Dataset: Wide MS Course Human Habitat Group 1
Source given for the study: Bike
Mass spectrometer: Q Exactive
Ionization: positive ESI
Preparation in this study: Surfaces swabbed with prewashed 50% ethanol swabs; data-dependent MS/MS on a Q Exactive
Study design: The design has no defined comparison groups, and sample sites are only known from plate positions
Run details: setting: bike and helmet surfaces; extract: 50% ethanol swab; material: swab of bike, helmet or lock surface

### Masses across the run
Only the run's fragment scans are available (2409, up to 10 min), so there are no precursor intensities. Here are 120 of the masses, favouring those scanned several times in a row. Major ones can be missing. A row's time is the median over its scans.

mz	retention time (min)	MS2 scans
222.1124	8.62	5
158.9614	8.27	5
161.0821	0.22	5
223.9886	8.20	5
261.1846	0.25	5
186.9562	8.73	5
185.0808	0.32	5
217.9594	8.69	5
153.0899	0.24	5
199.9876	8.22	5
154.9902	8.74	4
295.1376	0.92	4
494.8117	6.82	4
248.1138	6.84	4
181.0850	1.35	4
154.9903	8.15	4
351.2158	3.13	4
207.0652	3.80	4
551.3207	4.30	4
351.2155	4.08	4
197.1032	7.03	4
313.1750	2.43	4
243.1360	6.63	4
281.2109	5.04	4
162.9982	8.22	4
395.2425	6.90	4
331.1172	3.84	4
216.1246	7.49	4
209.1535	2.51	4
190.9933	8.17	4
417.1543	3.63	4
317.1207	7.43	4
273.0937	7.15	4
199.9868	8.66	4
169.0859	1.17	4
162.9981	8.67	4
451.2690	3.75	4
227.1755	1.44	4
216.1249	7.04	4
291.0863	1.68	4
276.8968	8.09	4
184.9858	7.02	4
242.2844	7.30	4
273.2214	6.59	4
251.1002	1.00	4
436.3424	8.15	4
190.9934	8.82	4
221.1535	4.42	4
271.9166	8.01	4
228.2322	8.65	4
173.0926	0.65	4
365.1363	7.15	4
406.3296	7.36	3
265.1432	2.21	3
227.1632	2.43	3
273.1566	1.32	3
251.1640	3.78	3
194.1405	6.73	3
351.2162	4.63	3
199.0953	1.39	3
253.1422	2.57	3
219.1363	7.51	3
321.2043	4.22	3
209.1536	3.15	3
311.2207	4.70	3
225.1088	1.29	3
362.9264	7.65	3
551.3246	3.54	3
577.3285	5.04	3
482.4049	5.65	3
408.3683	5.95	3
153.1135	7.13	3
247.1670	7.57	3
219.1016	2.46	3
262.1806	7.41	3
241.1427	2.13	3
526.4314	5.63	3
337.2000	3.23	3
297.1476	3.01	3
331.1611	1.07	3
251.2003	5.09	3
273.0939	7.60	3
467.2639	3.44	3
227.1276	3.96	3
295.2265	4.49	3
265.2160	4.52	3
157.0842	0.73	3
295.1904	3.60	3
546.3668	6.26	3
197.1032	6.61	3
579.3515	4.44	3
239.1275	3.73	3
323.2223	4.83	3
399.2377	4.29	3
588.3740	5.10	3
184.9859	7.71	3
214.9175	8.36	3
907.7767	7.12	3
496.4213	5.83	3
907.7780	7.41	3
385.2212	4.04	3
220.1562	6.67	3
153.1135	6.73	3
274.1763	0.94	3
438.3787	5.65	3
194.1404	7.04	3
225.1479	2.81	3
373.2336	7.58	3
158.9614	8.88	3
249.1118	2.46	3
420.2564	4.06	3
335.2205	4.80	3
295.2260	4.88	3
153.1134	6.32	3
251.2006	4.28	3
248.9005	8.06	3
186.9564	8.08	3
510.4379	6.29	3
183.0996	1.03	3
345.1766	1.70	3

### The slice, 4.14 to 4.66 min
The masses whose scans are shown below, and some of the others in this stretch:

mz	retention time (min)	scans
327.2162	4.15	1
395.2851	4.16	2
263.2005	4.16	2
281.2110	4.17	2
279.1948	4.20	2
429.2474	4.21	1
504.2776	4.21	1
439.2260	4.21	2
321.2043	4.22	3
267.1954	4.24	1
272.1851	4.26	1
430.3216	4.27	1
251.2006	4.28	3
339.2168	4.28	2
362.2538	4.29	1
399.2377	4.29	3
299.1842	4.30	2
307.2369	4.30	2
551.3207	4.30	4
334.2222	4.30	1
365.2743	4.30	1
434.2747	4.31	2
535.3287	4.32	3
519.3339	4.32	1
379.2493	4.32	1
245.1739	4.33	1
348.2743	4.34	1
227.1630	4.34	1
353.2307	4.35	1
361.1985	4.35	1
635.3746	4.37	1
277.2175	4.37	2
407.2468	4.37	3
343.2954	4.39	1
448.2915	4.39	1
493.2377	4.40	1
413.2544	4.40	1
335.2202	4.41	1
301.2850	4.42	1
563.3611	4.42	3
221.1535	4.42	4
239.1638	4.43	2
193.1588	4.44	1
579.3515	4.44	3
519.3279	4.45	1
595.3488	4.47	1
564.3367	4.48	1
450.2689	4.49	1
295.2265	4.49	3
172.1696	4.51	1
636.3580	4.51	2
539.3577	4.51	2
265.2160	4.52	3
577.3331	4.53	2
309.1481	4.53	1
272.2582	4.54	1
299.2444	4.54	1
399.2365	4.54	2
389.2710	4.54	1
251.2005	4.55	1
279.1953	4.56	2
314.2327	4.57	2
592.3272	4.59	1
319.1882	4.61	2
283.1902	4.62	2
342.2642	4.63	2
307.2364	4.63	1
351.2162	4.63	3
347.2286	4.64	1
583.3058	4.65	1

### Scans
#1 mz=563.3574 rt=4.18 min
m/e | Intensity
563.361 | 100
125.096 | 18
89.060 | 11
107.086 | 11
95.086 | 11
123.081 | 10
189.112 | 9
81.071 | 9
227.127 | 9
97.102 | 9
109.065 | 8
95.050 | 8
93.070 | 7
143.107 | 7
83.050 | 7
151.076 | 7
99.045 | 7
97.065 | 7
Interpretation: Ranked ion formulas (unconfirmed): C32H51O8+, score 0.89. Under C32H51O8+: fragments: 189.112 C9H17O4+, 151.076 C9H11O2+, 143.107 C8H15O2+, 109.065 C7H9O+, 107.086 C8H11+, 99.045 C5H7O2+, 97.102 C7H13+, 97.065 C6H9O+, 95.086 C7H11+, 95.050 C6H7O+, 93.070 C7H9+, 83.050 C5H7O+, 81.071 C6H9+.

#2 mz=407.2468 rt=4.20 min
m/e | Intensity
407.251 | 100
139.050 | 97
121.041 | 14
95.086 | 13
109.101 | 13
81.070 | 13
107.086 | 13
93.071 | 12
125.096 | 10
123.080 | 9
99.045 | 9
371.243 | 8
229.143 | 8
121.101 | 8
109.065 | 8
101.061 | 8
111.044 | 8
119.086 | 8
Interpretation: By mass alone: 139.050 C6H7N2O2+, 119.086 C9H11+, 111.044 C6H7O2+, 109.101 C8H13+, 109.065 C7H9O+, 107.086 C8H11+, 99.045 C5H7O2+, 95.086 C7H11+, 81.070 C6H9+.

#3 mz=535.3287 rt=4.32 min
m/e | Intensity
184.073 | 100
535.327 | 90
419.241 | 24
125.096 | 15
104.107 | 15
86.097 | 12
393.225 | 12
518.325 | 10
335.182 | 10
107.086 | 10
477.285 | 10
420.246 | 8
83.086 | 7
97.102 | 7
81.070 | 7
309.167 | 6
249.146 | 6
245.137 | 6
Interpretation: By mass alone: 107.086 C8H11+, 104.107 C5H14NO+, 97.102 C7H13+, 86.097 C5H12N+, 83.086 C6H11+, 81.070 C6H9+.

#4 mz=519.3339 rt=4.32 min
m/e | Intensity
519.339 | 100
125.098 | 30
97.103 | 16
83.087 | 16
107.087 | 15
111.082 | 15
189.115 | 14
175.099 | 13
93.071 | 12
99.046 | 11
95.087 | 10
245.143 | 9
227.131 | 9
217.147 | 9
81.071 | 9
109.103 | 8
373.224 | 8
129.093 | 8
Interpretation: No confident match or formula.

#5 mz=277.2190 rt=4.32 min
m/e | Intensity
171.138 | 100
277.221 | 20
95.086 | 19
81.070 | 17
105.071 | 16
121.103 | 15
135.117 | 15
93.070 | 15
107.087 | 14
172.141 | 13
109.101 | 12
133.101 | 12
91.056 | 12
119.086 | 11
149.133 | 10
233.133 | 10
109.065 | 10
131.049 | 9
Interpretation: Not annotated.

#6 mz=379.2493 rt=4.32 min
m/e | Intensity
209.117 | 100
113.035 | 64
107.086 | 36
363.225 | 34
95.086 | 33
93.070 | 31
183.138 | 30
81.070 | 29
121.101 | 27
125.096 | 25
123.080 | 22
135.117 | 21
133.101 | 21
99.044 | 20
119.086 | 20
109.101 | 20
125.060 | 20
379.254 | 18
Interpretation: Ion C22H35O5+, likely [M+H]+ of C22H34O5; structure open. Confidence 0.83.
Peak formulas, by exact mass:
81.070 C6H9+
93.070 C7H9+
95.086 C7H11+
99.044 C5H7O2+
107.086 C8H11+
109.101 C8H13+
119.086 C9H11+
125.060 C7H9O2+
133.101 C10H13+
135.117 C10H15+
183.138 C11H19O2+
209.117 C12H17O3+

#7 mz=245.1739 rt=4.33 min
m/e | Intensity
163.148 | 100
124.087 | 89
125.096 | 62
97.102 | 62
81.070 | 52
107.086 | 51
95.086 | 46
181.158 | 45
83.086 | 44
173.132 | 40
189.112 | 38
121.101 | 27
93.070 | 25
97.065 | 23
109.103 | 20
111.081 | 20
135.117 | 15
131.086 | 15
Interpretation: Losses from the precursor: C4H8 to 189.112, CH2O2 + H2O to 181.158. By mass alone: 124.087 C6H10N3+, 111.081 C7H11O+, 97.102 C7H13+, 97.065 C6H9O+, 95.086 C7H11+, 83.086 C6H11+, 81.070 C6H9+.

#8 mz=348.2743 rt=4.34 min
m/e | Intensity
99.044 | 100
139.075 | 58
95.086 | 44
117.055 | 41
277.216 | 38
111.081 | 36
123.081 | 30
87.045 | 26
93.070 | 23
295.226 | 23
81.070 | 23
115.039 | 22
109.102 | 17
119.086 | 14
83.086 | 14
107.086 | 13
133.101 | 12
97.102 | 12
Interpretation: Ion C18H38NO5+, likely [M+NH4]+ of C18H34O5; structure open. Confidence 0.80.
Peak formulas, by exact mass:
81.070 C6H9+
83.086 C6H11+
87.045 C4H7O2+
93.070 C7H9+
95.086 C7H11+
97.102 C7H13+
99.044 C5H7O2+
107.086 C8H11+
109.102 C8H13+
111.081 C7H11O+
115.039 C5H7O3+
117.055 C5H9O3+
119.086 C9H11+
133.101 C10H13+
139.075 C8H11O2+
277.216 C18H29O2+
295.226 C18H31O3+ loss of 2 H2O + NH3

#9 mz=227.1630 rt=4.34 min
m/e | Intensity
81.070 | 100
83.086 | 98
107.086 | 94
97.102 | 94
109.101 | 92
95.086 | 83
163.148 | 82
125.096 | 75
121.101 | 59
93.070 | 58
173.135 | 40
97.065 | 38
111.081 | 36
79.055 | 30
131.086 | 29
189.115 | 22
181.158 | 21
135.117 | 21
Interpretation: Neutral formula C13H24O4 ([M+H-H2O]+); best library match Brassylic acid, SMILES O=C(O)CCCCCCCCCCCC(=O)O. Chain, branch and double-bond positions are not determined.
Peak formulas, by exact mass:
79.055 C6H7+
81.070 C6H9+
83.086 C6H11+
93.070 C7H9+
95.086 C7H11+
97.065 C6H9O+
97.102 C7H13+
107.086 C8H11+
109.101 C8H13+
111.081 C7H11O+
131.086 C10H11+
135.117 C10H15+ loss of C3H8O3
163.148 C12H19+ loss of CH2O2 + H2O
181.158 C12H21O+ loss of CH2O2

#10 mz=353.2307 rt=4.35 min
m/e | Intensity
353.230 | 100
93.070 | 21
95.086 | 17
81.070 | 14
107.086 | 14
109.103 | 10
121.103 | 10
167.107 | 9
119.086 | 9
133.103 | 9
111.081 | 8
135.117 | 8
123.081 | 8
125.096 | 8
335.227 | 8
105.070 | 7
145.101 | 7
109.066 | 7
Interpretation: Elutes with scan 8, and together they fit one molecule, C18H34O5, as [M+NH4]+ there and [M+Na]+ here. Without that clue: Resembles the [M+H]+ spectrum of Sterebin A (CC(=O)C=CC1C(C)(O)C(O)C(O)C2C(C)(C)CCCC21C, m/z 311.2217); the precursor differs by +C2H2O. (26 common, 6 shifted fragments) So [M+H]+ of C20H32O5. Treat the relationship as a lead only.
Peak formulas, by exact mass:
81.070 C6H9+
93.070 C7H9+
95.086 C7H11+
105.070 C8H9+
107.086 C8H11+
111.081 C7H11O+
119.086 C9H11+
135.117 C10H15+
145.101 C11H13+
167.107 C10H15O2+
353.230 precursor

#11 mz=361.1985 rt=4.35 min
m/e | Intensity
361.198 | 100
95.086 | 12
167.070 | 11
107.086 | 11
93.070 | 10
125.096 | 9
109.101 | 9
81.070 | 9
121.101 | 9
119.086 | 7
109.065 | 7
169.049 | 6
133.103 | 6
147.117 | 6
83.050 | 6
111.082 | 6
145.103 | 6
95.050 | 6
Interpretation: The ion is C19H30NaO5+. Another ion of the same compound would help confirm this. Confidence 0.94.
Peak formulas, by exact mass:
81.070 C6H9+
83.050 C5H7O+
93.070 C7H9+
95.050 C6H7O+
95.086 C7H11+
107.086 C8H11+
109.065 C7H9O+
109.101 C8H13+
119.086 C9H11+
147.117 C11H15+
167.070 C9H11O3+
169.049 C8H9O4+
361.198 precursor

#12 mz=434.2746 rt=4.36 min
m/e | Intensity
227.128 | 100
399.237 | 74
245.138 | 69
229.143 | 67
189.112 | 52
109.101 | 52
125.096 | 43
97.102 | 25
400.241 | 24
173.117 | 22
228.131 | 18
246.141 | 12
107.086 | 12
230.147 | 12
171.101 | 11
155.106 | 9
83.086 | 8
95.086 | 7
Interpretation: Ion C21H40NO8+, likely [M+NH4]+ of C21H36O8; structure open. Confidence 0.99.
Peak formulas, by exact mass:
83.086 C6H11+
95.086 C7H11+
97.102 C7H13+
107.086 C8H11+
109.101 C8H13+
155.106 C9H15O2+
171.101 C9H15O3+
173.117 C9H17O3+
189.112 C9H17O4+
227.128 C12H19O4+
229.143 C12H21O4+
245.138 C12H21O5+
399.237 C21H35O7+ loss of H2O + NH3

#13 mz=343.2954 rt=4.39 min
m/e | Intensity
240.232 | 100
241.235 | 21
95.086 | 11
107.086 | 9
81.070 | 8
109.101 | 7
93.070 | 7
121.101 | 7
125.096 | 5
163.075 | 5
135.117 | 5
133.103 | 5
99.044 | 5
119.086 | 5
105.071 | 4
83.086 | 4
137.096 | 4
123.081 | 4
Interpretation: The ion is C19H39N2O3+. Confidence 1.00.
Peak formulas, by exact mass:
81.070 C6H9+
83.086 C6H11+
93.070 C7H9+
95.086 C7H11+
99.044 C5H7O2+
107.086 C8H11+
109.101 C8H13+
119.086 C9H11+
135.117 C10H15+
137.096 C9H13O+
163.075 C10H11O2+
240.232 C15H30NO+

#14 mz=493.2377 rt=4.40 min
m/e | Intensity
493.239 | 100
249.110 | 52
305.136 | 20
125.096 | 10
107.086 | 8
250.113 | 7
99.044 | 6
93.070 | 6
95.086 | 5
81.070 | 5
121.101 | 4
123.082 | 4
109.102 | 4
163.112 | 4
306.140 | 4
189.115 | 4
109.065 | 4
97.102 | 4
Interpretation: Ion C24H38NaO9+, likely [M+Na]+ of C24H38O9; structure open. Confidence 0.85.
Peak formulas, by exact mass:
81.070 C6H9+
93.070 C7H9+
95.086 C7H11+
97.102 C7H13+
99.044 C5H7O2+
107.086 C8H11+
109.065 C7H9O+
109.102 C8H13+
163.112 C11H15O+
249.110 C12H18NaO4+
305.136 C15H22NaO5+
493.239 precursor

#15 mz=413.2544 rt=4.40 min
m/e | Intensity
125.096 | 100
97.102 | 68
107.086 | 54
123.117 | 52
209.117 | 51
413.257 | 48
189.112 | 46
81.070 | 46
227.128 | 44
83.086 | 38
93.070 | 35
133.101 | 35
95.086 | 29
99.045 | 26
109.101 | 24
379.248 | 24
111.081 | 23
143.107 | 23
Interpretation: Tentative composition C22H37O7+. Confidence 0.64.
Peak formulas, by exact mass:
81.070 C6H9+
83.086 C6H11+
93.070 C7H9+
95.086 C7H11+
97.102 C7H13+
99.045 C5H7O2+
107.086 C8H11+
109.101 C8H13+
111.081 C7H11O+
123.117 C9H15+
133.101 C10H13+
143.107 C8H15O2+
189.112 C9H17O4+
209.117 C12H17O3+
227.128 C12H19O4+
413.257 precursor

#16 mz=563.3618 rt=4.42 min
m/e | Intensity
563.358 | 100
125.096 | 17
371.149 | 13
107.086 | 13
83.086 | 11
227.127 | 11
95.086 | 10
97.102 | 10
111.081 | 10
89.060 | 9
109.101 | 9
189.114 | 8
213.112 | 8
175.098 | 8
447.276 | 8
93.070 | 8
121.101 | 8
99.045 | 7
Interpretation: By mass alone: 111.081 C7H11O+, 109.101 C8H13+, 107.086 C8H11+, 99.045 C5H7O2+, 97.102 C7H13+, 95.086 C7H11+, 93.070 C7H9+, 89.060 C4H9O2+, 83.086 C6H11+. Possible markers: 89.060 (polyethylene glycol unit).

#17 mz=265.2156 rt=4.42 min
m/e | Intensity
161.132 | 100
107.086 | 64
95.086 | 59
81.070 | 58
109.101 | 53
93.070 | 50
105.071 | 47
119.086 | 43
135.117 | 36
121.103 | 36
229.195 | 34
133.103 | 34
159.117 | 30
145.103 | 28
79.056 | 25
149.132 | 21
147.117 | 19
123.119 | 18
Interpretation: The ion is C17H29O2+. Confidence 1.00.
Peak formulas, by exact mass:
81.070 C6H9+
93.070 C7H9+
95.086 C7H11+
107.086 C8H11+
109.101 C8H13+
119.086 C9H11+
135.117 C10H15+
147.117 C11H15+
149.132 C11H17+
161.132 C12H17+
229.195 C17H25+ loss of 2 H2O

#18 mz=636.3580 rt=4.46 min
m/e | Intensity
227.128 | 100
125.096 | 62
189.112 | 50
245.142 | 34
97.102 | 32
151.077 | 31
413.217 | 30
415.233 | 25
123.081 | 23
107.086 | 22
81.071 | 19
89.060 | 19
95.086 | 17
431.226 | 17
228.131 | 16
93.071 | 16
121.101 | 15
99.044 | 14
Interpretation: Tentative composition C30H54NO13+. Confidence 0.88.
Peak formulas, by exact mass:
81.071 C6H9+
89.060 C4H9O2+
95.086 C7H11+
97.102 C7H13+
99.044 C5H7O2+
107.086 C8H11+
189.112 C9H17O4+
227.128 C12H19O4+
245.142 C15H19NO2+•
413.217 C21H33O8+
415.233 C21H35O8+

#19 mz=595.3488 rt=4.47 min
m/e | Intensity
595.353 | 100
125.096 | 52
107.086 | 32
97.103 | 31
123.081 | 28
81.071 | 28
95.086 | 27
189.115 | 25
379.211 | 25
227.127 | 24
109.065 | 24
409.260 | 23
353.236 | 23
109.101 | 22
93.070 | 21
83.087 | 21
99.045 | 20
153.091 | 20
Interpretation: By mass alone: 109.101 C8H13+, 109.065 C7H9O+, 107.086 C8H11+, 99.045 C5H7O2+, 95.086 C7H11+, 93.070 C7H9+, 81.071 C6H9+.

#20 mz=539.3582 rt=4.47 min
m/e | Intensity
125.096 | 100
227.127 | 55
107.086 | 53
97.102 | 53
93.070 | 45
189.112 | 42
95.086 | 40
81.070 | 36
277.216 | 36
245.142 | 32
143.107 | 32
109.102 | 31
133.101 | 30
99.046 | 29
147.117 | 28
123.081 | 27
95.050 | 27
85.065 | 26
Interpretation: Tentative composition C30H51O8+. Confidence 0.88.
Peak formulas, by exact mass:
81.070 C6H9+
85.065 C5H9O+
93.070 C7H9+
95.050 C6H7O+
95.086 C7H11+
97.102 C7H13+
107.086 C8H11+
109.102 C8H13+
133.101 C10H13+
143.107 C8H15O2+
147.117 C11H15+
189.112 C9H17O4+
227.127 C12H19O4+
277.216 C18H29O2+

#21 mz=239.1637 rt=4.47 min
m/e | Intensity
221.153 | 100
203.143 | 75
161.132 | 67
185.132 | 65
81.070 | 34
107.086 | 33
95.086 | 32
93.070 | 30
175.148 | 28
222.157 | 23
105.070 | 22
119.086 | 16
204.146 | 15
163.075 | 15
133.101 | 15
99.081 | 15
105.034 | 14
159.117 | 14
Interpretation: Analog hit: 7-methylidene-10-oxo-4-propan-2-ylundec-5-enoic acid | C=C(C=CC(CCC(=O)O)C(C)C)CCC(C)=O | [M+H]+ | delta -14.0157 | -CH2. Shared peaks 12, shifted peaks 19. That gives C14H22O3 ([M+H]+). The link is tentative.
Peak formulas, by exact mass:
81.070 C6H9+
93.070 C7H9+
95.086 C7H11+
105.070 C8H9+
107.086 C8H11+
119.086 C9H11+
133.101 C10H13+
159.117 C12H15+
161.132 C12H17+ loss of C2H6O3
175.148 C13H19+ loss of CH2O2 + H2O
185.132 C14H17+ loss of 3 H2O
203.143 C14H19O+ loss of 2 H2O
221.153 C14H21O2+ loss of H2O

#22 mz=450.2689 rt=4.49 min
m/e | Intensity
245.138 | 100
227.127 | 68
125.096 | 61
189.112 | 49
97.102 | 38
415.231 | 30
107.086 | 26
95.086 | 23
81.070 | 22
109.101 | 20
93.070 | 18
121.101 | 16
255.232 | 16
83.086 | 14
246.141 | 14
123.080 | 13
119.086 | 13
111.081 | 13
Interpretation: Tentative composition C21H40NO9+.
Peak formulas, by exact mass:
81.070 C6H9+
83.086 C6H11+
93.070 C7H9+
95.086 C7H11+
97.102 C7H13+
107.086 C8H11+
109.101 C8H13+
111.081 C7H11O+
119.086 C9H11+
189.112 C9H17O4+
227.127 C12H19O4+
245.138 C12H21O5+
255.232 C16H31O2+

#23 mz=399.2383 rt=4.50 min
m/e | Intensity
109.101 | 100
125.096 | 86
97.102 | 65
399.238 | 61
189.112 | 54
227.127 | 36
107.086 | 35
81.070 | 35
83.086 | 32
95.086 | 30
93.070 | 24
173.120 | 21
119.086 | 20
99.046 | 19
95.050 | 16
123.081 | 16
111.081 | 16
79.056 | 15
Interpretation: Ion C21H35O7+, likely [M+H]+ of C21H34O7; structure open. Confidence 0.71.
Peak formulas, by exact mass:
81.070 C6H9+
83.086 C6H11+
93.070 C7H9+
95.050 C6H7O+
95.086 C7H11+
97.102 C7H13+
107.086 C8H11+
109.101 C8H13+
111.081 C7H11O+
119.086 C9H11+
189.112 C9H17O4+
227.127 C12H19O4+
399.238 precursor

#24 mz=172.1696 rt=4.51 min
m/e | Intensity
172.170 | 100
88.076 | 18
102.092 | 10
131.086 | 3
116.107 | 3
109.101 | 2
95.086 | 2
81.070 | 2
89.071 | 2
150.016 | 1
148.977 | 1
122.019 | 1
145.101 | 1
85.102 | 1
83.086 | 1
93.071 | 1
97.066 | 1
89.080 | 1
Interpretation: Ion C10H22NO+, likely [M+H]+ of C10H21NO; structure open. Confidence 0.95.
Peak formulas, by exact mass:
81.070 C6H9+
83.086 C6H11+ loss of C4H11NO
85.102 C6H13+ loss of C4H9NO
88.076 C4H10NO+ loss of C6H12
95.086 C7H11+
102.092 C5H12NO+ loss of C5H10
109.101 C8H13+
116.107 C6H14NO+ loss of C4H8
172.170 precursor
Structure candidates for C10H21NO [M+H]+, most likely first:
Decanamide, CCCCCCCCCC(N)=O, p=19%
other, p=81%

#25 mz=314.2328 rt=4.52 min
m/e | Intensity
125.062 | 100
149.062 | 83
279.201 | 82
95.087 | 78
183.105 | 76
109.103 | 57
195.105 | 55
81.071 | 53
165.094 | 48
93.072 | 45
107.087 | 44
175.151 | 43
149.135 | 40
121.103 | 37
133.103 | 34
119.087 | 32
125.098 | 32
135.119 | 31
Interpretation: Tentative composition C17H32NO4+. The call may need more than this one scan. Much of the strong signal is not assigned to this ion.

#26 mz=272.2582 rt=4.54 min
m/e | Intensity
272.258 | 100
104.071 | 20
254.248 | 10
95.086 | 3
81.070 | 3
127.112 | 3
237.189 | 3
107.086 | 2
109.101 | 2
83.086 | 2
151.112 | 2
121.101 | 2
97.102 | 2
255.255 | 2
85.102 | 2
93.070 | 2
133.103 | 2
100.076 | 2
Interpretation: The ion is C16H34NO2+. Confidence 1.00.
Peak formulas, by exact mass:
81.070 C6H9+
83.086 C6H11+
85.102 C6H13+
93.070 C7H9+
95.086 C7H11+
97.102 C7H13+
100.076 C5H10NO+
104.071 C4H10NO2+
107.086 C8H11+
109.101 C8H13+
127.112 C8H15O+
254.248 C16H32NO+ loss of H2O
272.258 precursor

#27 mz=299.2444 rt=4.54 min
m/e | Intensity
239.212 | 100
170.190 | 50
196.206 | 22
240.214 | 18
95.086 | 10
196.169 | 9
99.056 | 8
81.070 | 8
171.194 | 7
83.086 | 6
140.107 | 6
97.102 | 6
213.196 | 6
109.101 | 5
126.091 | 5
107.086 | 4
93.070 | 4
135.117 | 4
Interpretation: By mass alone: 170.190 C11H24N+, 109.101 C8H13+, 99.056 C4H7N2O+, 97.102 C7H13+, 95.086 C7H11+, 83.086 C6H11+, 81.070 C6H9+. Ranked ion formulas (unconfirmed): C15H31N4O2+, score 0.14.

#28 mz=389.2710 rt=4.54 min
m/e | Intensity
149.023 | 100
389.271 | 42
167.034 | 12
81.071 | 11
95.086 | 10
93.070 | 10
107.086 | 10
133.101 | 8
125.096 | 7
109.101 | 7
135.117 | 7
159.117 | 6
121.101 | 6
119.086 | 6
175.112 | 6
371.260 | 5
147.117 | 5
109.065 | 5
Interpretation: By mass alone: 159.117 C12H15+, 147.117 C11H15+, 135.117 C10H15+, 133.101 C10H13+, 119.086 C9H11+, 109.101 C8H13+, 109.065 C7H9O+, 107.086 C8H11+, 95.086 C7H11+, 93.070 C7H9+, 81.071 C6H9+. Ranked ion formulas (unconfirmed): C21H41O4S+, score 0.32.

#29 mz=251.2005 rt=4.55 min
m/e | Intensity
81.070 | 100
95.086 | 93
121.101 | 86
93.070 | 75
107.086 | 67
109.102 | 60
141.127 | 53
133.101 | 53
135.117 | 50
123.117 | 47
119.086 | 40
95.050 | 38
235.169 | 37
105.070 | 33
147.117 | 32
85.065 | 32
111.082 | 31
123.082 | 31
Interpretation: The ion is C16H27O2+. A better scan would help confirm this. Confidence 0.98.
Peak formulas, by exact mass:
81.070 C6H9+
85.065 C5H9O+
93.070 C7H9+
95.050 C6H7O+
95.086 C7H11+
105.070 C8H9+
107.086 C8H11+
109.102 C8H13+
119.086 C9H11+
123.117 C9H15+
133.101 C10H13+
135.117 C10H15+
141.127 C9H17O+
147.117 C11H15+
235.169 C15H23O2+ loss of CH4

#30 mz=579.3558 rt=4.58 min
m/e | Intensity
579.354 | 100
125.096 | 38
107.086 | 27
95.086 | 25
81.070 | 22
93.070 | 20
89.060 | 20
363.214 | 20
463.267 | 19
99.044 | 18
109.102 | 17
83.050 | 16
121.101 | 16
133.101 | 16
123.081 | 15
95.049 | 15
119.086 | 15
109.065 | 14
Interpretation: Tentative composition C28H52NO11+. What was isolated is the M+1 isotope of that ion. Confidence 0.70.

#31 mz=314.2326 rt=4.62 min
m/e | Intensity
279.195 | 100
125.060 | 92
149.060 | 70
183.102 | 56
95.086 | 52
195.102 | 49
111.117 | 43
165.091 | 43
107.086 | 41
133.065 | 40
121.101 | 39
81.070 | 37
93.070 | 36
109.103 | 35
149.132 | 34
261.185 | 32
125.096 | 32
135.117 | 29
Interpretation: Tentative composition C17H32NO4+. Confidence 0.60.
Peak formulas, by exact mass:
81.070 C6H9+
93.070 C7H9+
95.086 C7H11+
107.086 C8H11+
111.117 C8H15+
125.060 C7H9O2+
133.065 C9H9O+
135.117 C10H15+
149.060 C9H9O2+
149.132 C11H17+
165.091 C10H13O2+
183.102 C10H15O3+
261.185 C17H25O2+ loss of 2 H2O + NH3
279.195 C17H27O3+ loss of H2O + NH3

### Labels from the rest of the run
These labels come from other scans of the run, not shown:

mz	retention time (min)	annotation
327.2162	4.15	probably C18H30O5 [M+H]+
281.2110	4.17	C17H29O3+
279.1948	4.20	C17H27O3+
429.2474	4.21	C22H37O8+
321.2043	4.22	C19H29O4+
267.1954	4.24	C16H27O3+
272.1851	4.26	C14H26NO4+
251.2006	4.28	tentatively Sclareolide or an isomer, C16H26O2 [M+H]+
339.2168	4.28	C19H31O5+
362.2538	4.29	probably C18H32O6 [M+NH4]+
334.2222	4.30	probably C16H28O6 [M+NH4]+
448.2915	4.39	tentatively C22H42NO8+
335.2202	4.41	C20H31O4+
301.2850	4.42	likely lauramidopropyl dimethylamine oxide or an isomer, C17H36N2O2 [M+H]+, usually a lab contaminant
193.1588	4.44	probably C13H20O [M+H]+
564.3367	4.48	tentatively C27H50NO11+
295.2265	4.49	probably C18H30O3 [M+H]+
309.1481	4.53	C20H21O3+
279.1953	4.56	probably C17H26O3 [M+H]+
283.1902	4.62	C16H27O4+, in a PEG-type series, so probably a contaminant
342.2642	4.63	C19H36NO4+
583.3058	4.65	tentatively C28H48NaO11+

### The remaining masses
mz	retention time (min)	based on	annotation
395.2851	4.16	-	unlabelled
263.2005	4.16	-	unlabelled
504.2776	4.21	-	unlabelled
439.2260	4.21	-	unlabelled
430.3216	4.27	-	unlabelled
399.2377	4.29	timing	probably [M+H-H2O]+ of the molecule that gives 434.2747 (C21H36O8)
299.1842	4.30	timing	probably [M+H-H2O]+ of the molecule that gives 334.2222 (C16H28O6)
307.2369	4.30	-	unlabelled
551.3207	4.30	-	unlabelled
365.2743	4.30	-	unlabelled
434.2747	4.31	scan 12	probably C21H36O8 [M+NH4]+
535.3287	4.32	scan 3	unlabelled
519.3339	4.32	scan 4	unlabelled
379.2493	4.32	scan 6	probably C22H34O5 [M+H]+
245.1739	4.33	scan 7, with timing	probably [M+H]+ of the molecule that gives 227.1630 (putatively Brassylic acid or an isomer), usually a lab contaminant
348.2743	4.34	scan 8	probably C18H34O5 [M+NH4]+
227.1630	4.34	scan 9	putatively Brassylic acid or an isomer, C13H24O4 [M+H-H2O]+, usually a lab contaminant
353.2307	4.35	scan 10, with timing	probably C20H32O5 [M+H]+, though it may just be [M+Na]+ of the molecule that gives 348.2743 (C18H34O5)
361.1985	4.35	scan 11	probably C19H30NaO5+
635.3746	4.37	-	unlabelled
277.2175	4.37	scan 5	unlabelled
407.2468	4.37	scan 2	unlabelled
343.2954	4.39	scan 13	C19H39N2O3+
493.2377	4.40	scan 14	probably C24H38O9 [M+Na]+
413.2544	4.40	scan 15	tentatively C22H37O7+
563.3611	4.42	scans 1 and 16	unlabelled
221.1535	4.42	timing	probably [M+H-H2O]+ of the molecule that gives 239.1638 (C14H22O3), in a PEG-type series, so probably a contaminant
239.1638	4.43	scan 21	probably C14H22O3 [M+H]+, in a PEG-type series, so probably a contaminant
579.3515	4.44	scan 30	perhaps an isotope peak of C28H52NO11+
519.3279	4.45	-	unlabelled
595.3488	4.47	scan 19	unlabelled
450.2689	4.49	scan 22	tentatively C21H40NO9+
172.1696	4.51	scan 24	probably C10H21NO [M+H]+
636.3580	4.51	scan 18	tentatively C30H54NO13+
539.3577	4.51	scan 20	tentatively C30H51O8+
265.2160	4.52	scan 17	C17H29O2+
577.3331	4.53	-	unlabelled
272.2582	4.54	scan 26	C16H34NO2+
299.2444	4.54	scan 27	unlabelled
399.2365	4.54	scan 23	probably C21H34O7 [M+H]+
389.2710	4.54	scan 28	unlabelled
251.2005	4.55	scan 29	probably C16H27O2+
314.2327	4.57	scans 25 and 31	tentatively C17H32NO4+ (the spectrum may be mixed)
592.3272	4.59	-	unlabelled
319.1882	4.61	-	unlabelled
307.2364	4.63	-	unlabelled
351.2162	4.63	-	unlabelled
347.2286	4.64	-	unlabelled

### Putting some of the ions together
- At 4.30 min, 2 masses probably come from one molecule, C16H28O6: 334.2222 [M+NH4]+ and 299.1842 [M+H-H2O]+.
- At 4.31 min, 2 masses probably come from one molecule, C21H36O8: 434.2747 [M+NH4]+ and 399.2377 [M+H-H2O]+.
- At 4.34 min, 2 masses probably come from one molecule, putatively Brassylic acid or an isomer (C13H24O4), usually a lab contaminant: 227.1630 [M+H-H2O]+ and 245.1739 [M+H]+.
- At 4.43 min, 2 masses probably come from one molecule, C14H22O3, in a PEG-type series, so probably a contaminant: 239.1638 [M+H]+ and 221.1535 [M+H-H2O]+.